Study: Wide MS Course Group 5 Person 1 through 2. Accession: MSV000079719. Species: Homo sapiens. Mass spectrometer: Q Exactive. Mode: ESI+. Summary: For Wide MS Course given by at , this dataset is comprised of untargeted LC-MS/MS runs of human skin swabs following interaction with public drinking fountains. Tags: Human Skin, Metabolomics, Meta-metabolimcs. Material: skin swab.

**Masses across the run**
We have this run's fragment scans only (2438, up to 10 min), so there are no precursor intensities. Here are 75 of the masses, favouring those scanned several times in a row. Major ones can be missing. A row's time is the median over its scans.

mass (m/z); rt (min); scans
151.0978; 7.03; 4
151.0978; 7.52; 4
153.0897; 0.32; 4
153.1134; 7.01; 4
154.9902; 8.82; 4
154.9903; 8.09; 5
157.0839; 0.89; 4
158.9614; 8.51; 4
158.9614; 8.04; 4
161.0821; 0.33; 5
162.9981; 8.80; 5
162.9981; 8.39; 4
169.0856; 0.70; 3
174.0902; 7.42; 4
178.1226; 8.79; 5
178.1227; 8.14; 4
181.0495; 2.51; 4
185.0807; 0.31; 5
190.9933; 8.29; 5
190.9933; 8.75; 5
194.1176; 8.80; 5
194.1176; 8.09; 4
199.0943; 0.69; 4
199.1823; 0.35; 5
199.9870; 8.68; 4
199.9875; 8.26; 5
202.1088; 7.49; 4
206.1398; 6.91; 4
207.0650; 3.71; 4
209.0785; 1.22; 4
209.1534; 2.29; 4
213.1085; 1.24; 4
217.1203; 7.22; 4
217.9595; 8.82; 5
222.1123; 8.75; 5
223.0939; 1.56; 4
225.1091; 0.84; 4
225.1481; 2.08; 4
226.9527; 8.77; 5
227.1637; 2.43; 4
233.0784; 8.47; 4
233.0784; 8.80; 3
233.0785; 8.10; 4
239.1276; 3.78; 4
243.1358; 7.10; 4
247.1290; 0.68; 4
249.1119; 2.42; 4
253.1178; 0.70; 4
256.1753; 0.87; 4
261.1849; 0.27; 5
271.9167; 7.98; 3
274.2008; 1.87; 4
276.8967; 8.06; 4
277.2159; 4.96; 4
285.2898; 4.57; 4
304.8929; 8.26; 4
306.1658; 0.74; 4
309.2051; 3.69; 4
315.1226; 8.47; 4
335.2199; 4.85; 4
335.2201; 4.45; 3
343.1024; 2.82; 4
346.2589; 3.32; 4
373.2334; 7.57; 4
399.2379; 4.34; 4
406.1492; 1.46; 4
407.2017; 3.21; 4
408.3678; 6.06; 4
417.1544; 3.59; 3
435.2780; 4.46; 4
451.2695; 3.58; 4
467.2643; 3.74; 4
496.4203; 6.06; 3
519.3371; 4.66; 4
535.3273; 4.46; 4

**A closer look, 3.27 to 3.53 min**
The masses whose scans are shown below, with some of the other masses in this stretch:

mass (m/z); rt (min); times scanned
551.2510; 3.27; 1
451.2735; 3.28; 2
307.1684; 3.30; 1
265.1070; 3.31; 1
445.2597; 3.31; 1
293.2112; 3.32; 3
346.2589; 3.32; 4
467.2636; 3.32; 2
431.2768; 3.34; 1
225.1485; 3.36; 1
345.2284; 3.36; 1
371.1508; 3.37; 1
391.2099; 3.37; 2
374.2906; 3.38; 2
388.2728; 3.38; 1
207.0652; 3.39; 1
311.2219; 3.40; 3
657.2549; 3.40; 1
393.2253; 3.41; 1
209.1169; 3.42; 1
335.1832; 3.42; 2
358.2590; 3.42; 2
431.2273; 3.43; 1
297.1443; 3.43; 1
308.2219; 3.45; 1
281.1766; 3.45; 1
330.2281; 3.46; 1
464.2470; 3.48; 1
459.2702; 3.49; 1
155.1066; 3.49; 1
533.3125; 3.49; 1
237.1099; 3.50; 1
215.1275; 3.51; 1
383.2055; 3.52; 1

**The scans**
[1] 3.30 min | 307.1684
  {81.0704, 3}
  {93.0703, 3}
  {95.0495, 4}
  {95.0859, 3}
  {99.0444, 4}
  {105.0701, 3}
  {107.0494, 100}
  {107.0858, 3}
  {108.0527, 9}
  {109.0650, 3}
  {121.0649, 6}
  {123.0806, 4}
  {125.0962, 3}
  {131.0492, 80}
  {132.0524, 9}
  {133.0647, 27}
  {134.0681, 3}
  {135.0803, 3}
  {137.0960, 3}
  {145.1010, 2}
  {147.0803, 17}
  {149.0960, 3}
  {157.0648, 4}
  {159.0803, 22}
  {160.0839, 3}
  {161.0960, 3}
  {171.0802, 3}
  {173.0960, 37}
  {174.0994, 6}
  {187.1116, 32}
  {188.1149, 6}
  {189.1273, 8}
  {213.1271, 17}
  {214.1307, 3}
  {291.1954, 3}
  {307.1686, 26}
Composition C21H23O2+; not identified further. Confidence 0.98.
Fragment ions: 107.0494 = C7H7O+; 121.0649 = C8H9O+; 131.0492 = C9H7O+; 133.0647 = C9H9O+; 147.0803 = C10H11O+; 159.0803 = C11H11O+; 173.0960 = C12H13O+; 187.1116 = C13H15O+; 189.1273 = C13H17O+; 213.1271 = C15H17O+; 307.1686 = C21H23O2+ (precursor)

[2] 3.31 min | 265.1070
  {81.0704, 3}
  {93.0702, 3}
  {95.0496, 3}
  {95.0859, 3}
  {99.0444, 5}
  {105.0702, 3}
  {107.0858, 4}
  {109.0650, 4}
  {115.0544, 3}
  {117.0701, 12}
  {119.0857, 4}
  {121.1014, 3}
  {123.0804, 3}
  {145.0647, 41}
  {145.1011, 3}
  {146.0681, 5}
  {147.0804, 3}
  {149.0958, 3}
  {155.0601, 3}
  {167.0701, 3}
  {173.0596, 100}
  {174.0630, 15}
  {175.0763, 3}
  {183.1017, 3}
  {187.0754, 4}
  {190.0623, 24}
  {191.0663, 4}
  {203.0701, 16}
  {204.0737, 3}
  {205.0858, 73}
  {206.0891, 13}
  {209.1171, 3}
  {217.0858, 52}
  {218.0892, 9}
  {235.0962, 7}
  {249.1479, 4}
Composition C14H17O5+; not identified further. Confidence 1.00.
Fragment ions: 99.0444 = C5H7O2+; 117.0701 = C9H9+; 145.0647 = C10H9O+; 173.0596 = C11H9O2+; 190.0623 = C11H10O3+•; 203.0701 = C12H11O3+; 205.0858 = C12H13O3+; 217.0858 = C13H13O3+; 235.0962 = C13H15O4+

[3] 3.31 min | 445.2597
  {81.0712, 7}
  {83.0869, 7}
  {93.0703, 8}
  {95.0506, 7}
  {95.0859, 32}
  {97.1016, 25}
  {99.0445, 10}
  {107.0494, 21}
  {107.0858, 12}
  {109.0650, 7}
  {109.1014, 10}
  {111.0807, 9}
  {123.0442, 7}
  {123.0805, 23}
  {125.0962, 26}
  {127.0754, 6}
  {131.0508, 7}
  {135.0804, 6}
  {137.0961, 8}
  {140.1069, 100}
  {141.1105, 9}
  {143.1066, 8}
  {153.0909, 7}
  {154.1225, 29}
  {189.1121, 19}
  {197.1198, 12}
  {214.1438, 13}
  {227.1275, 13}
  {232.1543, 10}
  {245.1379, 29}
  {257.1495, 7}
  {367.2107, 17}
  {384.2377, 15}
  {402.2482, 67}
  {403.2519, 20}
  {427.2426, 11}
Low-mass fragments fit 137.0961 C9H13O+, 127.0754 C7H11O2+, 125.0962 C8H13O+, 123.0442 C7H7O2+, 111.0807 C7H11O+, 109.1014 C8H13+, 109.0650 C7H9O+, 107.0858 C8H11+, 107.0494 C7H7O+, 99.0445 C5H7O2+, 97.1016 C7H13+, 95.0859 C7H11+, 93.0703 C7H9+.

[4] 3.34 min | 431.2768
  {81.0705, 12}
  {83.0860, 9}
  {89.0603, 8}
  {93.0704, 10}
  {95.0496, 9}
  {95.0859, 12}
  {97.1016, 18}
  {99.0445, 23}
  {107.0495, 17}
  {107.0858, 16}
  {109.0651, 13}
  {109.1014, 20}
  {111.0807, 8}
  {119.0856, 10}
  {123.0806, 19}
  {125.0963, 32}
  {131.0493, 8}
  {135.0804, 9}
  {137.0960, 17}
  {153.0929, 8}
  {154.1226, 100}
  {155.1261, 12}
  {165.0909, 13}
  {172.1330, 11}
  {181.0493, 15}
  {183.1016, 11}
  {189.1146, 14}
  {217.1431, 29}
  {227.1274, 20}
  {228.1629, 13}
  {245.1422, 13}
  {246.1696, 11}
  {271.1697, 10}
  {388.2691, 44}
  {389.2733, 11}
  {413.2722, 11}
Low-mass fragments fit 125.0963 C8H13O+, 119.0856 C9H11+, 111.0807 C7H11O+, 109.1014 C8H13+, 109.0651 C7H9O+, 107.0858 C8H11+, 107.0495 C7H7O+, 99.0445 C5H7O2+, 97.1016 C7H13+, 95.0859 C7H11+, 95.0496 C6H7O+, 93.0704 C7H9+, 89.0603 C4H9O2+, 83.0860 C6H11+, 81.0705 C6H9+.

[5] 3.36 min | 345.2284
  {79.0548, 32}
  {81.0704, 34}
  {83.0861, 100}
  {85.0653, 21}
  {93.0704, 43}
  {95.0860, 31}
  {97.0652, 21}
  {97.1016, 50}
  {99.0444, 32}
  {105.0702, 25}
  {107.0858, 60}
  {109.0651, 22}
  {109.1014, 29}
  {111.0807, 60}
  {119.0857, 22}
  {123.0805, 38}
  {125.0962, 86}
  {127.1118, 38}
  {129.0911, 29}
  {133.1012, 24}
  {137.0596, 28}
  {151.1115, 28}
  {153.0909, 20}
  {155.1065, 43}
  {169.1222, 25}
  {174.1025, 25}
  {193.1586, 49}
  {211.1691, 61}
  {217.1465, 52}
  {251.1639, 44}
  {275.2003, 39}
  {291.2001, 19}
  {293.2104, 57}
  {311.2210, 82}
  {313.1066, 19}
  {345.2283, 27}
Low-mass fragments fit 174.1025 C10H12N3+, 133.1012 C10H13+, 129.0911 C7H13O2+, 127.1118 C8H15O+, 125.0962 C8H13O+, 119.0857 C9H11+, 111.0807 C7H11O+, 109.1014 C8H13+, 109.0651 C7H9O+, 107.0858 C8H11+, 105.0702 C8H9+, 99.0444 C5H7O2+, 97.1016 C7H13+, 97.0652 C6H9O+, 95.0860 C7H11+, 93.0704 C7H9+, 85.0653 C5H9O+, 83.0861 C6H11+, 81.0704 C6H9+, 79.0548 C6H7+. Candidate ion formulas, none certain: C18H33O6+ 0.34.

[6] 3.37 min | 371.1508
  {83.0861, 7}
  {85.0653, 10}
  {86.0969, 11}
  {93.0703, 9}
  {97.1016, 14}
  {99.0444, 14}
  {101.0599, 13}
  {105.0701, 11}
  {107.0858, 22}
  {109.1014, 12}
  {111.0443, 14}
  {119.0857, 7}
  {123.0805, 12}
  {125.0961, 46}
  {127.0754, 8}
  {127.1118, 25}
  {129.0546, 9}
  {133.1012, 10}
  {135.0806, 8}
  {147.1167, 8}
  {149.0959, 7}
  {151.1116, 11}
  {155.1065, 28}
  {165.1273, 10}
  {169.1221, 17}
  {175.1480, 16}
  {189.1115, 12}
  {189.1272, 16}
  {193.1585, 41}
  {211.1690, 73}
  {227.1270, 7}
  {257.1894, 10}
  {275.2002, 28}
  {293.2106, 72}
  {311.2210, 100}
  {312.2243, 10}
Low-mass fragments fit 147.1167 C11H15+, 135.0806 C9H11O+, 133.1012 C10H13+, 129.0546 C6H9O3+, 127.1118 C8H15O+, 127.0754 C7H11O2+, 125.0961 C8H13O+, 119.0857 C9H11+, 111.0443 C6H7O2+, 109.1014 C8H13+, 107.0858 C8H11+, 105.0701 C8H9+, 101.0599 C5H9O2+, 99.0444 C5H7O2+, 97.1016 C7H13+, 93.0703 C7H9+, 86.0969 C5H12N+, 85.0653 C5H9O+, 83.0861 C6H11+.

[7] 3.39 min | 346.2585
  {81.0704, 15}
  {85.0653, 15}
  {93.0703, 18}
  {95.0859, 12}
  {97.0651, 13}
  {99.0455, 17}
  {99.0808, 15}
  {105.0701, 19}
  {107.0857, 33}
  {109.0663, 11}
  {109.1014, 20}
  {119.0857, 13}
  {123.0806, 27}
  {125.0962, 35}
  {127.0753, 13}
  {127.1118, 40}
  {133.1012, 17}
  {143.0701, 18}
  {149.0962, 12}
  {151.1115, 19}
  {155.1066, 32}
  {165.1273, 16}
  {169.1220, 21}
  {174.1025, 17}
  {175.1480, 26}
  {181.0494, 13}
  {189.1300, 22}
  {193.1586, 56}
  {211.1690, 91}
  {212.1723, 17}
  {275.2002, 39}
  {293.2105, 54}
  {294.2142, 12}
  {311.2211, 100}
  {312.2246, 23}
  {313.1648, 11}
Ion C18H36NO5+, likely [M+NH4]+ of C18H32O5; structure open. Confidence 0.90.
Fragment ions: 81.0704 = C6H9+; 85.0653 = C5H9O+; 93.0703 = C7H9+; 95.0859 = C7H11+; 97.0651 = C6H9O+; 99.0808 = C6H11O+; 105.0701 = C8H9+; 107.0857 = C8H11+; 109.1014 = C8H13+; 119.0857 = C9H11+; 125.0962 = C8H13O+; 127.0753 = C7H11O2+; 127.1118 = C8H15O+; 133.1012 = C10H13+; 143.0701 = C7H11O3+; 149.0962 = C10H13O+; 151.1115 = C10H15O+; 155.1066 = C9H15O2+; 165.1273 = C11H17O+; 169.1220 = C10H17O2+; 175.1480 = C13H19+; 211.1690 = C13H23O2+; 275.2002 = C18H27O2+; 293.2105 = C18H29O3+; 311.2211 = C18H31O4+

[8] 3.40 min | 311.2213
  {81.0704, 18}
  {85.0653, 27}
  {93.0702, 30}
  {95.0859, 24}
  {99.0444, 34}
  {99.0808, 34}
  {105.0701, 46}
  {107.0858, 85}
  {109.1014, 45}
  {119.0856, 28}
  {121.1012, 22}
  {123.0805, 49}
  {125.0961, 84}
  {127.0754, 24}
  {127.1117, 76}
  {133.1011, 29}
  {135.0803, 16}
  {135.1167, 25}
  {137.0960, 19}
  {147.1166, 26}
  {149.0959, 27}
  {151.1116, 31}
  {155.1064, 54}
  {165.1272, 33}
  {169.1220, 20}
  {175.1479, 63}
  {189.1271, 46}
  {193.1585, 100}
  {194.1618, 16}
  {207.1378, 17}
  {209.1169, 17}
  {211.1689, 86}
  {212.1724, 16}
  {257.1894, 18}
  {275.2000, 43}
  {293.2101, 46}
Elutes with scan 7, and together they fit one molecule, C18H32O5, as [M+NH4]+ there and [M+H-H2O]+ here. That would make the ion C18H31O4+.
Fragment ions: 81.0704 = C6H9+; 85.0653 = C5H9O+; 93.0702 = C7H9+; 95.0859 = C7H11+; 99.0444 = C5H7O2+; 99.0808 = C6H11O+; 105.0701 = C8H9+; 107.0858 = C8H11+; 109.1014 = C8H13+; 119.0856 = C9H11+; 121.1012 = C9H13+; 125.0961 = C8H13O+; 127.0754 = C7H11O2+; 127.1117 = C8H15O+; 133.1011 = C10H13+; 135.0803 = C9H11O+; 135.1167 = C10H15+; 137.0960 = C9H13O+; 147.1166 = C11H15+; 149.0959 = C10H13O+; 151.1116 = C10H15O+; 155.1064 = C9H15O2+; 165.1272 = C11H17O+; 169.1220 = C10H17O2+; 175.1479 = C13H19+; 193.1585 = C13H21O+; 207.1378 = C13H19O2+; 209.1169 = C12H17O3+; 211.1689 = C13H23O2+; 257.1894 = C18H25O+; 275.2000 = C18H27O2+; 293.2101 = C18H29O3+

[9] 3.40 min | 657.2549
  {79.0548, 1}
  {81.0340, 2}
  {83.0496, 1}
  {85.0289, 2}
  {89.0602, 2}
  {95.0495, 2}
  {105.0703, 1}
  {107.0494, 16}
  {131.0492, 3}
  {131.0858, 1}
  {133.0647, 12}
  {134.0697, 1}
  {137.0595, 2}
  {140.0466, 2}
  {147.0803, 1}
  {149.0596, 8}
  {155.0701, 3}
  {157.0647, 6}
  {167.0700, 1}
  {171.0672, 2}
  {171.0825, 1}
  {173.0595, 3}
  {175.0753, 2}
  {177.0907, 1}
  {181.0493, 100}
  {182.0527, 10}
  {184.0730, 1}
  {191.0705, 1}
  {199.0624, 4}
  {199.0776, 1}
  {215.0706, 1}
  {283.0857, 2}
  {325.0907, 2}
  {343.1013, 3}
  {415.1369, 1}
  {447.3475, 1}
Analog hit: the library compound | O=C(CCc1ccc(O)cc1)CC(CCc1ccc(O)cc1)OC1OC(COC(=O)C=Cc2ccc(O)cc2)C(O)C(O)C1O | [M+H]+ | delta +34.0055 | +H2O2. Likely C34H40O13, observed as [M+H]+. Reads as two hydroxyls across a double bond. The link is tentative.
Fragment ions: 81.0340 = C5H5O+; 85.0289 = C4H5O2+; 107.0494 = C7H7O+; 131.0492 = C9H7O+; 133.0647 = C9H9O+; 149.0596 = C9H9O2+; 157.0647 = C11H9O+; 167.0700 = C9H11O3+; 173.0595 = C11H9O2+; 175.0753 = C11H11O2+; 181.0493 = C9H9O4+; 191.0705 = C11H11O3+; 325.0907 = C15H17O8+

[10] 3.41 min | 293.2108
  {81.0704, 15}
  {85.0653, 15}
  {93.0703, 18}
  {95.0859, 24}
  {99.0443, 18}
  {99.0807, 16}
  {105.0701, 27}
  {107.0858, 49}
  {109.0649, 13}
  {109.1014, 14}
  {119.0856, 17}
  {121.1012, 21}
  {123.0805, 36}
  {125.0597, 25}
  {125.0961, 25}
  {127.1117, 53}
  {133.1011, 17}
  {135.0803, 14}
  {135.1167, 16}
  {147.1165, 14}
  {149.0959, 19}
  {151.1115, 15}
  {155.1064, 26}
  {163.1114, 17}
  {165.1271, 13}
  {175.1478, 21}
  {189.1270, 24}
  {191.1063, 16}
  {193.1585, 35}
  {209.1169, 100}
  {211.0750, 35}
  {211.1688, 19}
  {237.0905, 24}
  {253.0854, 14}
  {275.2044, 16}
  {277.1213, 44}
Composition C18H29O3+; not identified further. Confidence 0.99.
Fragment ions: 81.0704 = C6H9+; 85.0653 = C5H9O+; 93.0703 = C7H9+; 95.0859 = C7H11+; 99.0443 = C5H7O2+; 99.0807 = C6H11O+; 105.0701 = C8H9+; 107.0858 = C8H11+; 109.0649 = C7H9O+; 109.1014 = C8H13+; 119.0856 = C9H11+; 121.1012 = C9H13+; 125.0597 = C7H9O2+; 125.0961 = C8H13O+; 127.1117 = C8H15O+; 133.1011 = C10H13+; 135.0803 = C9H11O+; 135.1167 = C10H15+; 147.1165 = C11H15+; 149.0959 = C10H13O+; 151.1115 = C10H15O+; 155.1064 = C9H15O2+; 163.1114 = C11H15O+; 165.1271 = C11H17O+; 175.1478 = C13H19+; 189.1270 = C13H17O+; 191.1063 = C12H15O2+; 193.1585 = C13H21O+; 209.1169 = C12H17O3+; 211.1688 = C13H23O2+

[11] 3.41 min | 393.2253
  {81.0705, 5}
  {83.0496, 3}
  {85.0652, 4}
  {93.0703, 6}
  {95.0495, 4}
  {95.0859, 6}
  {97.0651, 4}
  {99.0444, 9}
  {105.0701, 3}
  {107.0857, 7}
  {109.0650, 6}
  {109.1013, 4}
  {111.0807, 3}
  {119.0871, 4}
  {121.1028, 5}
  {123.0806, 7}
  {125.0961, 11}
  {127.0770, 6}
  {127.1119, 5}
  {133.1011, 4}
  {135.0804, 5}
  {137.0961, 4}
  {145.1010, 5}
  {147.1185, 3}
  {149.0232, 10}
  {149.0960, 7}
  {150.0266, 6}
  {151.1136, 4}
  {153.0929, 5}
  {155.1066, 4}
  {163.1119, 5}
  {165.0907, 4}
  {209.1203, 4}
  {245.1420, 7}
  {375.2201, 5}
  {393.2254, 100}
Low-mass fragments fit 163.1119 C11H15O+, 145.1010 C11H13+, 137.0961 C9H13O+, 135.0804 C9H11O+, 133.1011 C10H13+, 127.1119 C8H15O+, 125.0961 C8H13O+, 111.0807 C7H11O+, 109.1013 C8H13+, 109.0650 C7H9O+, 107.0857 C8H11+, 105.0701 C8H9+, 99.0444 C5H7O2+, 97.0651 C6H9O+, 95.0859 C7H11+, 95.0495 C6H7O+, 93.0703 C7H9+, 85.0652 C5H9O+, 83.0496 C5H7O+, 81.0705 C6H9+.

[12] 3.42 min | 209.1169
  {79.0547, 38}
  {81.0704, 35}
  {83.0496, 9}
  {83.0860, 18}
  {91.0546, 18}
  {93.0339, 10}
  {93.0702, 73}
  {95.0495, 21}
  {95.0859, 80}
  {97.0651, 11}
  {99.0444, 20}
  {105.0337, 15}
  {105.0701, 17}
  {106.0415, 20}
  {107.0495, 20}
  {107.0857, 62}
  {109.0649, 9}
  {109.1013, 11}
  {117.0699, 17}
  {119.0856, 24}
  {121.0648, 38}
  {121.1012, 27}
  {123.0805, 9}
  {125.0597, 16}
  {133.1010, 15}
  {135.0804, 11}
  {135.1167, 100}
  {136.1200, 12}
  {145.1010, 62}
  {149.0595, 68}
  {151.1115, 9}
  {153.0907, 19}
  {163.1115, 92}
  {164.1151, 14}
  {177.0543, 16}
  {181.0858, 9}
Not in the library, but it fragments like Dihydroactinidiolide (CC1(C)CCCC2(C)OC(=O)C=C12) offset by +27.9949 = +CO. Ion C12H17O3+, neutral C12H16O3. The scaffold is a hypothesis.
Fragment ions: 79.0547 = C6H7+; 81.0704 = C6H9+; 83.0496 = C5H7O+; 91.0546 = C7H7+; 93.0702 = C7H9+; 95.0495 = C6H7O+; 95.0859 = C7H11+; 97.0651 = C6H9O+; 105.0337 = C7H5O+; 105.0701 = C8H9+; 107.0495 = C7H7O+; 107.0857 = C8H11+; 109.0649 = C7H9O+; 109.1013 = C8H13+; 117.0699 = C9H9+; 119.0856 = C9H11+; 121.0648 = C8H9O+; 121.1012 = C9H13+; 125.0597 = C7H9O2+; 135.0804 = C9H11O+; 135.1167 = C10H15+; 145.1010 = C11H13+; 149.0595 = C9H9O2+; 163.1115 = C11H15O+

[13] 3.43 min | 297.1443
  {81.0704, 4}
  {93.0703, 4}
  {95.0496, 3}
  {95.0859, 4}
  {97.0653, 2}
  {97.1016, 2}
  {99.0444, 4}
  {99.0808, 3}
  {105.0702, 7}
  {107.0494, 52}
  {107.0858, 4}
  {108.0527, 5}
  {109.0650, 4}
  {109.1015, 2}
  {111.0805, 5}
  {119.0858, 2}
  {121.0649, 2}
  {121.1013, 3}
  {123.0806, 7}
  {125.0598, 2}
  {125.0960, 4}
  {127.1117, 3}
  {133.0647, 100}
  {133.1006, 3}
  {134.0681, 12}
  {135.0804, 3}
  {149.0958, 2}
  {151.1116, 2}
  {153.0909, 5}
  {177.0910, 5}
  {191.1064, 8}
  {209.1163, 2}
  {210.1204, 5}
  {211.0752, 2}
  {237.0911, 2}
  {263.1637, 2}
Ion C14H21N2O5+; neutral C14H20N2O5, RDBE 6; structure open.
Fragment ions: 93.0703 = C7H9+; 105.0702 = C8H9+; 107.0494 = C7H7O+; 109.0650 = C7H9O+; 111.0805 = C7H11O+; 133.0647 = C9H9O+; 153.0909 = C9H13O2+; 177.0910 = C11H13O2+; 191.1064 = C12H15O2+

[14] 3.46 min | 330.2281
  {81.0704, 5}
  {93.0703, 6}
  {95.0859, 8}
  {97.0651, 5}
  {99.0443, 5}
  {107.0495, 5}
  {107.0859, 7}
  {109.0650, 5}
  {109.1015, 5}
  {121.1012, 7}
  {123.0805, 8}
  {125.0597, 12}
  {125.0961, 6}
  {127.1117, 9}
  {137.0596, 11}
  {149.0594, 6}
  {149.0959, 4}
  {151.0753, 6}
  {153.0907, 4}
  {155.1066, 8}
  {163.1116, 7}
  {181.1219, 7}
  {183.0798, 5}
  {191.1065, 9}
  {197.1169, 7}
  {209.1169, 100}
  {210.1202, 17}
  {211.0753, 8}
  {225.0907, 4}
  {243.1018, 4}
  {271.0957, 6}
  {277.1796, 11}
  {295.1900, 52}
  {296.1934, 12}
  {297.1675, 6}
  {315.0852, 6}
Ion C17H32NO5+, likely [M+NH4]+ of C17H28O5; structure open. Some main peaks are unassigned, so the spectrum may be mixed.

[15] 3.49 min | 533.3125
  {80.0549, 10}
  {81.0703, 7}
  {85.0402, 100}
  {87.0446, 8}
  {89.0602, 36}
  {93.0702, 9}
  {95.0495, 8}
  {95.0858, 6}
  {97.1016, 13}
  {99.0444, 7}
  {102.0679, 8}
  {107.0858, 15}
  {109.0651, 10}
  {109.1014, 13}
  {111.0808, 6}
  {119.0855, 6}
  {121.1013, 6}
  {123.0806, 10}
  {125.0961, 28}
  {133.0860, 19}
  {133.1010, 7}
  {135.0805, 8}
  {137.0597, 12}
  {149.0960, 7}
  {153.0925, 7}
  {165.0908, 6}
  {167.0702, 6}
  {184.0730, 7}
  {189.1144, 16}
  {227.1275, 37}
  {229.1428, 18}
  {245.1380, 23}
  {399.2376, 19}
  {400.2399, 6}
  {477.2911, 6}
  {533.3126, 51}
Ion formula probably C30H45O8+. This spectrum alone may not be enough to confirm it. Confidence 0.64.
Fragment ions: 81.0703 = C6H9+; 93.0702 = C7H9+; 95.0495 = C6H7O+; 95.0858 = C7H11+; 97.1016 = C7H13+; 99.0444 = C5H7O2+; 107.0858 = C8H11+; 109.0651 = C7H9O+; 109.1014 = C8H13+; 111.0808 = C7H11O+; 119.0855 = C9H11+; 121.1013 = C9H13+; 125.0961 = C8H13O+; 133.1010 = C10H13+; 135.0805 = C9H11O+; 137.0597 = C8H9O2+; 149.0960 = C10H13O+; 165.0908 = C10H13O2+; 167.0702 = C9H11O3+; 227.1275 = C12H19O4+; 229.1428 = C12H21O4+; 245.1380 = C12H21O5+; 399.2376 = C21H35O7+; 533.3126 = C30H45O8+ (precursor)

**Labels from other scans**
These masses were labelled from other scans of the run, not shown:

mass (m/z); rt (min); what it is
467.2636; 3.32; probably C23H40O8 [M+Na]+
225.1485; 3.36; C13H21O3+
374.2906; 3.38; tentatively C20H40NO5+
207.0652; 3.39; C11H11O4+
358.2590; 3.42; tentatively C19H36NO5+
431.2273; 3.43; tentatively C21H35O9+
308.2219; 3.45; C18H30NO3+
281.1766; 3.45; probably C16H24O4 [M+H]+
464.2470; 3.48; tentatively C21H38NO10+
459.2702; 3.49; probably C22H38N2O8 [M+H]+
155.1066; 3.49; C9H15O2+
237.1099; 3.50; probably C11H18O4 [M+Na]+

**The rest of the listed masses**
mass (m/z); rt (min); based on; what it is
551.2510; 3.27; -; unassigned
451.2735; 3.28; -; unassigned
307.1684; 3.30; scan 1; C21H23O2+
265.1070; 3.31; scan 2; C14H17O5+
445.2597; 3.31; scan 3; unassigned
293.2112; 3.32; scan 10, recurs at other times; C18H29O3+ (perhaps background, or a peak's tail)
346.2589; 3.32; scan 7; probably C18H32O5 [M+NH4]+
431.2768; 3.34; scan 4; unassigned
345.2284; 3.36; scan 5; unassigned
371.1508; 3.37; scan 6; unassigned
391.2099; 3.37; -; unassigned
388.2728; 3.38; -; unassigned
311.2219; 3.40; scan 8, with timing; probably [M+H-H2O]+ of the molecule that gives 346.2589 (C18H32O5)
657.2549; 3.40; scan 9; probably C34H40O13 [M+H]+
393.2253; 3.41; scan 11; unassigned
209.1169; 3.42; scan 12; C12H17O3+
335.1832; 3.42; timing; probably [M+Na]+ of the molecule that gives 330.2281 (C17H28O5)
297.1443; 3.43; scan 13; C14H21N2O5+
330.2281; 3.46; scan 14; probably C17H28O5 [M+NH4]+ (the spectrum may be mixed)
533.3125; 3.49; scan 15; tentatively C30H45O8+
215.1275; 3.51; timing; probably [M+H]+ of the molecule that gives 237.1099 (C11H18O4)
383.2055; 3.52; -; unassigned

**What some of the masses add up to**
- At 3.32 min, 2 masses probably come from one molecule, C18H32O5: 346.2589 [M+NH4]+ and 311.2219 [M+H-H2O]+.
- At 3.46 min, 2 masses probably come from one molecule, C17H28O5: 330.2281 [M+NH4]+ and 335.1832 [M+Na]+.
- At 3.50 min, 2 masses probably come from one molecule, C11H18O4: 237.1099 [M+Na]+ and 215.1275 [M+H]+.